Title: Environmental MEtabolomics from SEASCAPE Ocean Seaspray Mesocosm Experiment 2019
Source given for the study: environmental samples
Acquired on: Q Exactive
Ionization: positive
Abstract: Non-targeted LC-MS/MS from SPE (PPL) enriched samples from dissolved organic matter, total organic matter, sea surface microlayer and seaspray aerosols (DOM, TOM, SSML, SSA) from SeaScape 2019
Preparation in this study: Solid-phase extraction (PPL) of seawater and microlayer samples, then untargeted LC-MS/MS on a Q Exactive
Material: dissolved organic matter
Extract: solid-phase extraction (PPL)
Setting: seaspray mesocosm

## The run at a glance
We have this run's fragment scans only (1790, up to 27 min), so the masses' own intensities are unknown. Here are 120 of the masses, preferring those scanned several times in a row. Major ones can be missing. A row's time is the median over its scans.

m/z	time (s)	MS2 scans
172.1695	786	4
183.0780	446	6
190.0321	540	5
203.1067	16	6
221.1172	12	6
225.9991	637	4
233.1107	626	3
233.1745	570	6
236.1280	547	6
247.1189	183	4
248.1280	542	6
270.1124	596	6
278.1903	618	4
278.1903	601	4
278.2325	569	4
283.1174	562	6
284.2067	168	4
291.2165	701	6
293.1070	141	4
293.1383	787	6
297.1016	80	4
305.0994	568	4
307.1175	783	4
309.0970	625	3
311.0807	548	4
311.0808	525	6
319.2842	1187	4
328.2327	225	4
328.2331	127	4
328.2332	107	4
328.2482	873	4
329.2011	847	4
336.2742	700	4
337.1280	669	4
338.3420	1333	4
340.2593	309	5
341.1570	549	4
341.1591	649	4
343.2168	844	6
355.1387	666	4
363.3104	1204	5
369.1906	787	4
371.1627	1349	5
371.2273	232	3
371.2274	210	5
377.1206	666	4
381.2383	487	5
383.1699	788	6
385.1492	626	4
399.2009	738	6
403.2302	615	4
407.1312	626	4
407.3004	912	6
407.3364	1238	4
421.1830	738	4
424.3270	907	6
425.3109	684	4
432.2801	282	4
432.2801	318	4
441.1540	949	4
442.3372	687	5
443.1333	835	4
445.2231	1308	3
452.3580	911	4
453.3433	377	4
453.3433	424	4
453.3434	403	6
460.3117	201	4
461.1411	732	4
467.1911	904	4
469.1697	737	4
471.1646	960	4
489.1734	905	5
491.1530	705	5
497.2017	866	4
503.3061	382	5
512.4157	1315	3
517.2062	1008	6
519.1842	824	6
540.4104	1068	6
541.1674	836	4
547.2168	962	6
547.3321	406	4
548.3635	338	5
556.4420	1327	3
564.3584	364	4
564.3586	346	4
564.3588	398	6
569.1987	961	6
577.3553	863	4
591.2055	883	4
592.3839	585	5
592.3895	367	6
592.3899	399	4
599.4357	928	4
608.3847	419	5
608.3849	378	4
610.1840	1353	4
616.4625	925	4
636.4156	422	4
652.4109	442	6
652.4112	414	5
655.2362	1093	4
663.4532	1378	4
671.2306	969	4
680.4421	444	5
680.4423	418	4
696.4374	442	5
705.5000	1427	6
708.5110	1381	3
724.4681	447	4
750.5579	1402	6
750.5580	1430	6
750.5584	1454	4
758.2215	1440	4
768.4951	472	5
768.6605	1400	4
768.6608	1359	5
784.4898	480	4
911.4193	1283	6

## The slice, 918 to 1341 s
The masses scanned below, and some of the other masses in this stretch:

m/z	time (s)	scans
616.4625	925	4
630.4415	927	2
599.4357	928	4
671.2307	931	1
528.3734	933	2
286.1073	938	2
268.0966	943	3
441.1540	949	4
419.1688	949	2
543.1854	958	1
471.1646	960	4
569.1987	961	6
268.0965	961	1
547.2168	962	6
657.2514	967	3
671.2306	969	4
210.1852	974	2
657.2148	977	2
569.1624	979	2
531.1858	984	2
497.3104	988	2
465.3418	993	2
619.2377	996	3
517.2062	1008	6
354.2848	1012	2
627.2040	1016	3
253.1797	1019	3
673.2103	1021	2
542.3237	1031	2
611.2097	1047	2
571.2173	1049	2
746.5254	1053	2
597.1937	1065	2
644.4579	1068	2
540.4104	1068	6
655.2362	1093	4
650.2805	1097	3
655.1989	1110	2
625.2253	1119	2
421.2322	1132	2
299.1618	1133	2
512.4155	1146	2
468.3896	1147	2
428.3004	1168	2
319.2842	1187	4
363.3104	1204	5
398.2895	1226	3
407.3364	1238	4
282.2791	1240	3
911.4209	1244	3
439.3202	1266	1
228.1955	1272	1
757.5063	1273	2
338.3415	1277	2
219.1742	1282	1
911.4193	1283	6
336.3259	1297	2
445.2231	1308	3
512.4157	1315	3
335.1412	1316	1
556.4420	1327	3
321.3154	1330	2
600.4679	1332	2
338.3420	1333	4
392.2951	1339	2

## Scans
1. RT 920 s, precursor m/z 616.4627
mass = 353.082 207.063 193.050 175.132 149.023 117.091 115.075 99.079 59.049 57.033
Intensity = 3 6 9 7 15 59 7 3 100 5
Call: [M+NH4]+ of C30H62O11, probably PPG (10), CC(O)COC(C)COC(C)COC(C)COC(C)COC(C)COC(C)COC(C)COC(C)COC(C)CO. Confidence 0.80. Class: Organooxygen compounds.
Peak assignments: 57.033 C3H5O+; 59.049 C3H7O+; 115.075 C6H11O2+; 117.091 C6H13O2+; 149.023 C8H5O3+; 175.132 C9H19O3+; 193.050 C10H9O4+
Chance of each structure for C30H62O11 [M+NH4]+: PPG (10), CC(O)COC(C)COC(C)COC(C)COC(C)COC(C)COC(C)COC(C)COC(C)COC(C)CO, p=80%; CC(O)COC(C)COC(C)COC(C)COC(C)COCC(C)OCC(C)OCC(C)OCC(C)OCC(C)O, p=6%; other, p=14%

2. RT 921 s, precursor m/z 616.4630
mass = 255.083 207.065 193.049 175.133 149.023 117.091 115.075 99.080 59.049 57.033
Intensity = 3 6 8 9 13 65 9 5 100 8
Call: [M+NH4]+ of C30H62O11, probably PPG (10), CC(O)COC(C)COC(C)COC(C)COC(C)COC(C)COC(C)COC(C)COC(C)COC(C)CO. Confidence 0.80. Class: Organooxygen compounds.
Peak assignments: 57.033 C3H5O+; 59.049 C3H7O+; 99.080 C6H11O+; 115.075 C6H11O2+; 117.091 C6H13O2+; 149.023 C8H5O3+; 175.133 C9H19O3+; 193.049 C10H9O4+; 207.065 C11H11O4+
Chance of each structure for C30H62O11 [M+NH4]+: PPG (10), CC(O)COC(C)COC(C)COC(C)COC(C)COC(C)COC(C)COC(C)COC(C)COC(C)CO, p=80%; CC(O)COC(C)COC(C)COC(C)COC(C)COCC(C)OCC(C)OCC(C)OCC(C)OCC(C)O, p=6%; other, p=14%

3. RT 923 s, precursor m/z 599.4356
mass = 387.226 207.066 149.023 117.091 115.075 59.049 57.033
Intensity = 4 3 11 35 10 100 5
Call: Elutes with scan 1, and the two masses fit one molecule, C30H62O11, as [M+NH4]+ there and [M+H]+ here. [M+H]+ of C30H62O11, probably PPG (10), CC(O)COC(C)COC(C)COC(C)COC(C)COC(C)COC(C)COC(C)COC(C)COC(C)CO. Confidence 0.73. Class: Organooxygen compounds.
Peak assignments: 57.033 C3H5O+; 59.049 C3H7O+; 115.075 C6H11O2+; 117.091 C6H13O2+; 149.023 C8H5O3+
Chance of each structure for C30H62O11 [M+H]+: PPG (10), CC(O)COC(C)COC(C)COC(C)COC(C)COC(C)COC(C)COC(C)COC(C)COC(C)CO, p=73%; CC(O)COC(C)COC(C)COC(C)COC(C)COCC(C)OCC(C)OCC(C)OCC(C)OCC(C)O, p=5%; other, p=22%

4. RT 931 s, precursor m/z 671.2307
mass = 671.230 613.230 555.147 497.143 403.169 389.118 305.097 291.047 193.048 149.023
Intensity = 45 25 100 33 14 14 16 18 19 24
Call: Best ion formula, uncertain: C32H40NaO14+. Confidence 0.87.
Peak assignments: 149.023 C8H5O3+; 291.047 C12H12NaO7+; 403.169 C29H23O2+; 497.143 C26H25O10+; 555.147 C26H28NaO12+; 671.230 C32H40NaO14+ precursor

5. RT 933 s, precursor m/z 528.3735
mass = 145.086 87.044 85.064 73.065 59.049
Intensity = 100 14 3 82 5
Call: Likely formula C25H50O10 ([M+NH4]+, ion C25H54NO10+). Confidence 0.84.
Peak assignments: 59.049 C3H7O+; 73.065 C4H9O+; 87.044 C4H7O2+; 145.086 C7H13O3+

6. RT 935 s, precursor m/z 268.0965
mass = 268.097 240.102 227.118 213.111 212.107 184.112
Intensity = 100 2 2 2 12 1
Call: The ion is C16H14NO3+. Confidence 0.92. Class: Coumarins and derivatives.
Peak assignments: 184.112 C13H14N+ (loss of C3O3); 212.107 C14H14NO+ (loss of C2O2); 240.102 C15H14NO2+ (loss of CO); 268.097 C16H14NO3+ precursor

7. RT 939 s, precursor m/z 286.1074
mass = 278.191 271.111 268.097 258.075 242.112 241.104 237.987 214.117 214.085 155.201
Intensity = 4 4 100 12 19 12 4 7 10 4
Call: Neutral losses: H2O to 268.097, C2H4 to 258.075. Candidate ion formulas, none certain: C16H16NO4+, score 0.65. Top candidate: [M+H]+ of C16H15NO4. Under C16H16NO4+: fragment formulas: 268.097 C16H14NO3+, 258.075 C14H12NO4+. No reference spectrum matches.

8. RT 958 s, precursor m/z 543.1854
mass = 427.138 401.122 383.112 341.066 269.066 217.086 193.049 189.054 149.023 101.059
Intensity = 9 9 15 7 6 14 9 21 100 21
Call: Likely formula C28H30O11 ([M+H]+, ion C28H31O11+). Confidence 0.74.
Peak assignments: 101.059 C5H9O2+; 149.023 C8H5O3+; 189.054 C11H9O3+; 193.049 C10H9O4+; 217.086 C13H13O3+; 269.066 C12H13O7+; 341.066 C18H13O7+; 383.112 C21H19O7+; 401.122 C21H21O8+; 427.138 C23H23O8+

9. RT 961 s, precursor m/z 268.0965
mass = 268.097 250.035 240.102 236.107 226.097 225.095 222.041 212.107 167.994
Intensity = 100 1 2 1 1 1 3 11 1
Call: The ion is C16H14NO3+. Confidence 0.94. Class: Coumarins and derivatives.
Peak assignments: 212.107 C14H14NO+ (loss of C2O2); 240.102 C15H14NO2+ (loss of CO); 268.097 C16H14NO3+ precursor

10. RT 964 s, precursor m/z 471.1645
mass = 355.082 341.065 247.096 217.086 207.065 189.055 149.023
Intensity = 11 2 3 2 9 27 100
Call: Best ion formula, uncertain: C25H27O9+. Confidence 0.67.
Peak assignments: 149.023 C8H5O3+; 189.055 C11H9O3+; 207.065 C11H11O4+; 355.082 C19H15O7+

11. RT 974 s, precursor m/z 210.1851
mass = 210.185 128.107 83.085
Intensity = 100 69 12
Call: Likely formula C13H23NO ([M+H]+, ion C13H24NO+). Confidence 0.97.
Peak assignments: 83.085 C6H11+; 128.107 C7H14NO+ (loss of C6H10); 210.185 C13H24NO+ precursor
Chance of each structure for C13H23NO [M+H]+: N,N-dicyclohexylformamide, O=CN(C1CCCCC1)C1CCCCC1, p=40%; N-cyclohexylcyclohexanecarboxamide, O=C(NC1CCCCC1)C1CCCCC1, p=7%; other, p=53%

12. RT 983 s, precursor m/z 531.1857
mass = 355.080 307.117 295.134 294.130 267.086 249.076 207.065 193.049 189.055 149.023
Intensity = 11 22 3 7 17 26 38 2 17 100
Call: Best ion formula, uncertain: C27H31O11+. Confidence 0.53.
Peak assignments: 149.023 C8H5O3+; 189.055 C11H9O3+; 207.065 C11H11O4+; 249.076 C13H13O5+; 267.086 C13H15O6+; 307.117 C16H19O6+; 355.080 C19H15O7+

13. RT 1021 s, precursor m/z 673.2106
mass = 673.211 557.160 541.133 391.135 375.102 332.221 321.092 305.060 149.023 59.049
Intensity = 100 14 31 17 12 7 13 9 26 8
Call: Small ions: 59.049 C3H7O+. No formula scored well. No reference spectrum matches.

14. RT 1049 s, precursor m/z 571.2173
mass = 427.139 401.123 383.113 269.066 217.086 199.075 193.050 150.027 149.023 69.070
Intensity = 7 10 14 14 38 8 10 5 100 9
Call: Best ion formula, uncertain: C30H35O11+. Confidence 0.51.
Peak assignments: 69.070 C5H9+; 149.023 C8H5O3+; 193.050 C10H9O4+; 199.075 C13H11O2+; 217.086 C13H13O3+; 269.066 C12H13O7+; 383.113 C21H19O7+; 401.123 C21H21O8+; 427.139 C23H23O8+

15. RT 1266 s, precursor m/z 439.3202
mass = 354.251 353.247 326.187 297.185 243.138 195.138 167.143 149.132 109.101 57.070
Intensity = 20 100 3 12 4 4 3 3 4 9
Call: The ion is C29H43O3+. Confidence 0.97.
Peak assignments: 57.070 C4H9+; 109.101 C8H13+; 297.185 C20H25O2+; 353.247 C24H33O2+ (loss of C5H10O)

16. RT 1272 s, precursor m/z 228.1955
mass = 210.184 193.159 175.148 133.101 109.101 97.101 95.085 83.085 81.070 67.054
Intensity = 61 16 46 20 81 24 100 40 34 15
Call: The ion is C13H26NO2+. Confidence 1.00. Class: Fatty Acyls.
Peak assignments: 67.054 C5H7+; 81.070 C6H9+; 83.085 C6H11+; 95.085 C7H11+; 97.101 C7H13+; 109.101 C8H13+; 133.101 C10H13+; 175.148 C13H19+ (loss of 2 H2O + NH3); 193.159 C13H21O+ (loss of H2O + NH3); 210.184 C13H24NO+ (loss of H2O)

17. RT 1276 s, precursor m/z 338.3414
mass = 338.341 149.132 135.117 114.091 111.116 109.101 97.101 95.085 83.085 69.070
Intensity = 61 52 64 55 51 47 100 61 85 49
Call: C22H43NO, seen as [M+H]+: FA 22:1 amide. Class: fatty acid amide.
Peak assignments: 69.070 C5H9+; 83.085 C6H11+; 95.085 C7H11+; 97.101 C7H13+; 109.101 C8H13+; 111.116 C8H15+; 114.091 C6H12NO+; 135.117 C10H15+; 149.132 C11H17+; 338.341 C22H44NO+ precursor

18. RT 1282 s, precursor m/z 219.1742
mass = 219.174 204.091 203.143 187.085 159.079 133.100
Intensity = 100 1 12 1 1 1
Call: The ion is C15H23O+. Confidence 1.00.
Peak assignments: 133.100 C10H13+ (loss of C5H10O); 203.143 C14H19O+ (loss of CH4); 219.174 C15H23O+ precursor

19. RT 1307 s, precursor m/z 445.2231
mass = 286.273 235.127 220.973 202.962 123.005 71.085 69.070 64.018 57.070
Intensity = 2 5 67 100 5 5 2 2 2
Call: [M+Na]+ of C20H38O7S: Docusate, CCCCC(CC)COC(=O)CC(C(=O)OCC(CC)CCCC)S(=O)(=O)O, or an isomer much like it. Confidence 0.95. Class: Fatty Acyls.
Peak assignments: 71.085 C5H11+; 123.005 C4H4NaO3+; 202.962 C4H4NaO6S+; 220.973 C4H6NaO7S+
Chance of each structure for C20H38O7S [M+Na]+: Docusate, CCCCC(CC)COC(=O)CC(C(=O)OCC(CC)CCCC)S(=O)(=O)O, p=45%; other, p=55%

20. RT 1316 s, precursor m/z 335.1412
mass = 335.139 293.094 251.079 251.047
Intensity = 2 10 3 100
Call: Likely formula C18H23O4P ([M+H]+, ion C18H24O4P+). Confidence 0.98. Class: Organic phosphoric acids and derivatives.
Peak assignments: 251.047 C12H12O4P+ (loss of C6H12); 293.094 C15H18O4P+ (loss of C3H6); 335.139 C18H24O4P+ precursor
Chance of each structure for C18H23O4P [M+H]+: bis(2-propan-2-ylphenyl) hydrogen phosphate, CC(C)c1ccccc1OP(=O)(O)Oc1ccccc1C(C)C, p=6%; bis(4-propan-2-ylphenyl) hydrogen phosphate, CC(C)c1ccc(OP(=O)(O)Oc2ccc(C(C)C)cc2)cc1, p=6%; bis(3-propan-2-ylphenyl) hydrogen phosphate, CC(C)c1cccc(OP(=O)(O)Oc2cccc(C(C)C)c2)c1, p=6%; other, p=82%

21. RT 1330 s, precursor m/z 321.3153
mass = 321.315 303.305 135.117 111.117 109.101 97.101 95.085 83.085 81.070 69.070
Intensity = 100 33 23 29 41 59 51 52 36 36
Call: The ion is C22H41O+. Confidence 1.00.
Peak assignments: 69.070 C5H9+; 81.070 C6H9+; 83.085 C6H11+; 95.085 C7H11+; 97.101 C7H13+; 109.101 C8H13+; 111.117 C8H15+; 135.117 C10H15+; 303.305 C22H39+ (loss of H2O); 321.315 C22H41O+ precursor

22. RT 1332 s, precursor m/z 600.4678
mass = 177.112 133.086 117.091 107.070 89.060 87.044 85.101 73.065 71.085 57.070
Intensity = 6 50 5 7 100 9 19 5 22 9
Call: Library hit: Polidocanol; C30H62O10; [M+NH4]+; CCCCCCCCCCCCOCCOCCOCCOCCOCCOCCOCCOCCOCCO. Chain, branch and double-bond positions are not determined. Class: Organooxygen compounds.
Peak assignments: 57.070 C4H9+; 71.085 C5H11+; 73.065 C4H9O+; 85.101 C6H13+; 87.044 C4H7O2+; 89.060 C4H9O2+; 107.070 C4H11O3+; 117.091 C6H13O2+; 133.086 C6H13O3+; 177.112 C8H17O4+

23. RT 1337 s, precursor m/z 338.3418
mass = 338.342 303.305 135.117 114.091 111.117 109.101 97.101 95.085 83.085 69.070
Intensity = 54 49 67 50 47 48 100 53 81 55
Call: Lipid FA 22:1 amide (C22H43NO, [M+H]+), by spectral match. Class: fatty acid amide.
Peak assignments: 69.070 C5H9+; 83.085 C6H11+; 95.085 C7H11+; 97.101 C7H13+; 109.101 C8H13+; 111.117 C8H15+; 114.091 C6H12NO+; 135.117 C10H15+; 303.305 C22H39+ (loss of H2O + NH3); 338.342 C22H44NO+ precursor

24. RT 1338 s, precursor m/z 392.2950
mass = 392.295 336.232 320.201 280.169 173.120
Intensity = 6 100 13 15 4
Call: Likely formula C27H37NO ([M+H]+, ion C27H38NO+). Confidence 0.79.
Peak assignments: 280.169 C19H22NO+; 320.201 C22H26NO+ (loss of C5H12); 336.232 C23H30NO+ (loss of C4H8); 392.295 C27H38NO+ precursor

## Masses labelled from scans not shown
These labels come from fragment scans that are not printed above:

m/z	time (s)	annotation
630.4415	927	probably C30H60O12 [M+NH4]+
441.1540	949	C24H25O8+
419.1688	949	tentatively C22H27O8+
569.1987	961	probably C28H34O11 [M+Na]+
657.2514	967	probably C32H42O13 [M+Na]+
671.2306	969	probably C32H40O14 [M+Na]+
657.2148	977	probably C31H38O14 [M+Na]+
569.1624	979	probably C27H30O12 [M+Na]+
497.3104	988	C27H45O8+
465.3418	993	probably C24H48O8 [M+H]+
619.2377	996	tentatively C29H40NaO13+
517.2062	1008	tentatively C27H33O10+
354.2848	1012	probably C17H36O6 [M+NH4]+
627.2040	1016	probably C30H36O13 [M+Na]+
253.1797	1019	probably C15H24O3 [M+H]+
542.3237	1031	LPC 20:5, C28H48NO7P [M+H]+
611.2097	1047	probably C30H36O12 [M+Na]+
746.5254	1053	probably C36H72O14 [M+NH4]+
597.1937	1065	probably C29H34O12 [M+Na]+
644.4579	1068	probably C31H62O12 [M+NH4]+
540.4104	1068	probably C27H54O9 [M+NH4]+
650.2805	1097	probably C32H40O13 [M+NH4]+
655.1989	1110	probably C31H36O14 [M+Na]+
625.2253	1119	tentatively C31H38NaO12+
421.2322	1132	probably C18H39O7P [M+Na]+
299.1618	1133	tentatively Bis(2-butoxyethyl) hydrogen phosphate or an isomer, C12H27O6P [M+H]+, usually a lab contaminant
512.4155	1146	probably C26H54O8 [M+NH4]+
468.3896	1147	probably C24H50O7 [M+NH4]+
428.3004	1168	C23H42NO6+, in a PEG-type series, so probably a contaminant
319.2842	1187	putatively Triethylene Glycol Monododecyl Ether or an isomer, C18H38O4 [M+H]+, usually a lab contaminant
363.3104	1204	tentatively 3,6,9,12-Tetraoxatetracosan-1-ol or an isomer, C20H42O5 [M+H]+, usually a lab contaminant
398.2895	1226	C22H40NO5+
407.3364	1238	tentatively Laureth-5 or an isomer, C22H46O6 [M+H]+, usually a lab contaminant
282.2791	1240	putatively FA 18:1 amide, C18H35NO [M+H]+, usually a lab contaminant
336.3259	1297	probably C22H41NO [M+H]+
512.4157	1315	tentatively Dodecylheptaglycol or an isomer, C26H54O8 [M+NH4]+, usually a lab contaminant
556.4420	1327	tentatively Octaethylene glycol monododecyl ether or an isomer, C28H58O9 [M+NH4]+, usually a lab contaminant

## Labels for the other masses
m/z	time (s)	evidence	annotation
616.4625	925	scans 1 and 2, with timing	probably [M+NH4]+ of the molecule that gives 599.4357 (likely PPG (10)), usually a lab contaminant
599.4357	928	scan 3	likely PPG (10), C30H62O11 [M+H]+, usually a lab contaminant
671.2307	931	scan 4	tentatively C32H40NaO14+
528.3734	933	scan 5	probably C25H50O10 [M+NH4]+
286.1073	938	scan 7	unknown
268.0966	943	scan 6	C16H14NO3+
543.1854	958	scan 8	probably C28H30O11 [M+H]+
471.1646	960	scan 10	tentatively C25H27O9+
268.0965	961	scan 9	C16H14NO3+
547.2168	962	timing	probably [M+H]+ of the molecule that gives 569.1987 (C28H34O11)
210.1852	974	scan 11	probably C13H23NO [M+H]+
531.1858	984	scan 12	tentatively C27H31O11+
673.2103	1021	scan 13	unknown
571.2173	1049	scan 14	tentatively C30H35O11+
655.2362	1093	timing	probably [M+Na]+ of the molecule that gives 650.2805 (C32H40O13)
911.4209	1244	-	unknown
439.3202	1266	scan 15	C29H43O3+
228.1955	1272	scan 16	C13H26NO2+
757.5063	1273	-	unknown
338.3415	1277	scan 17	putatively FA 22:1 amide, C22H43NO [M+H]+, usually a lab contaminant
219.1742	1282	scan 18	C15H23O+
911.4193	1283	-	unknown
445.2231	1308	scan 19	Docusate or an isomer, C20H38O7S [M+Na]+, usually a lab contaminant
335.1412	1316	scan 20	probably C18H23O4P [M+H]+
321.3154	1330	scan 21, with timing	probably [M+H-NH3]+ of the molecule that gives 338.3420 (putatively FA 22:1 amide), usually a lab contaminant
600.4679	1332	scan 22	putatively Polidocanol or an isomer, C30H62O10 [M+NH4]+, usually a lab contaminant
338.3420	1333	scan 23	putatively FA 22:1 amide, C22H43NO [M+H]+, usually a lab contaminant
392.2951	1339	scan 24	probably C27H37NO [M+H]+

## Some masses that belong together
- At 928 s, 2 masses probably come from one molecule, likely PPG (10) (C30H62O11), usually a lab contaminant: 599.4357 [M+H]+ and 616.4625 [M+NH4]+.
- At 961 s, 2 masses probably come from one molecule, C28H34O11: 569.1987 [M+Na]+ and 547.2168 [M+H]+.
- At 1097 s, 2 masses probably come from one molecule, C32H40O13: 650.2805 [M+NH4]+ and 655.2362 [M+Na]+.
- At 1333 s, 2 masses probably come from one molecule, putatively FA 22:1 amide (C22H43NO), usually a lab contaminant: 338.3420 [M+H]+ and 321.3154 [M+H-NH3]+.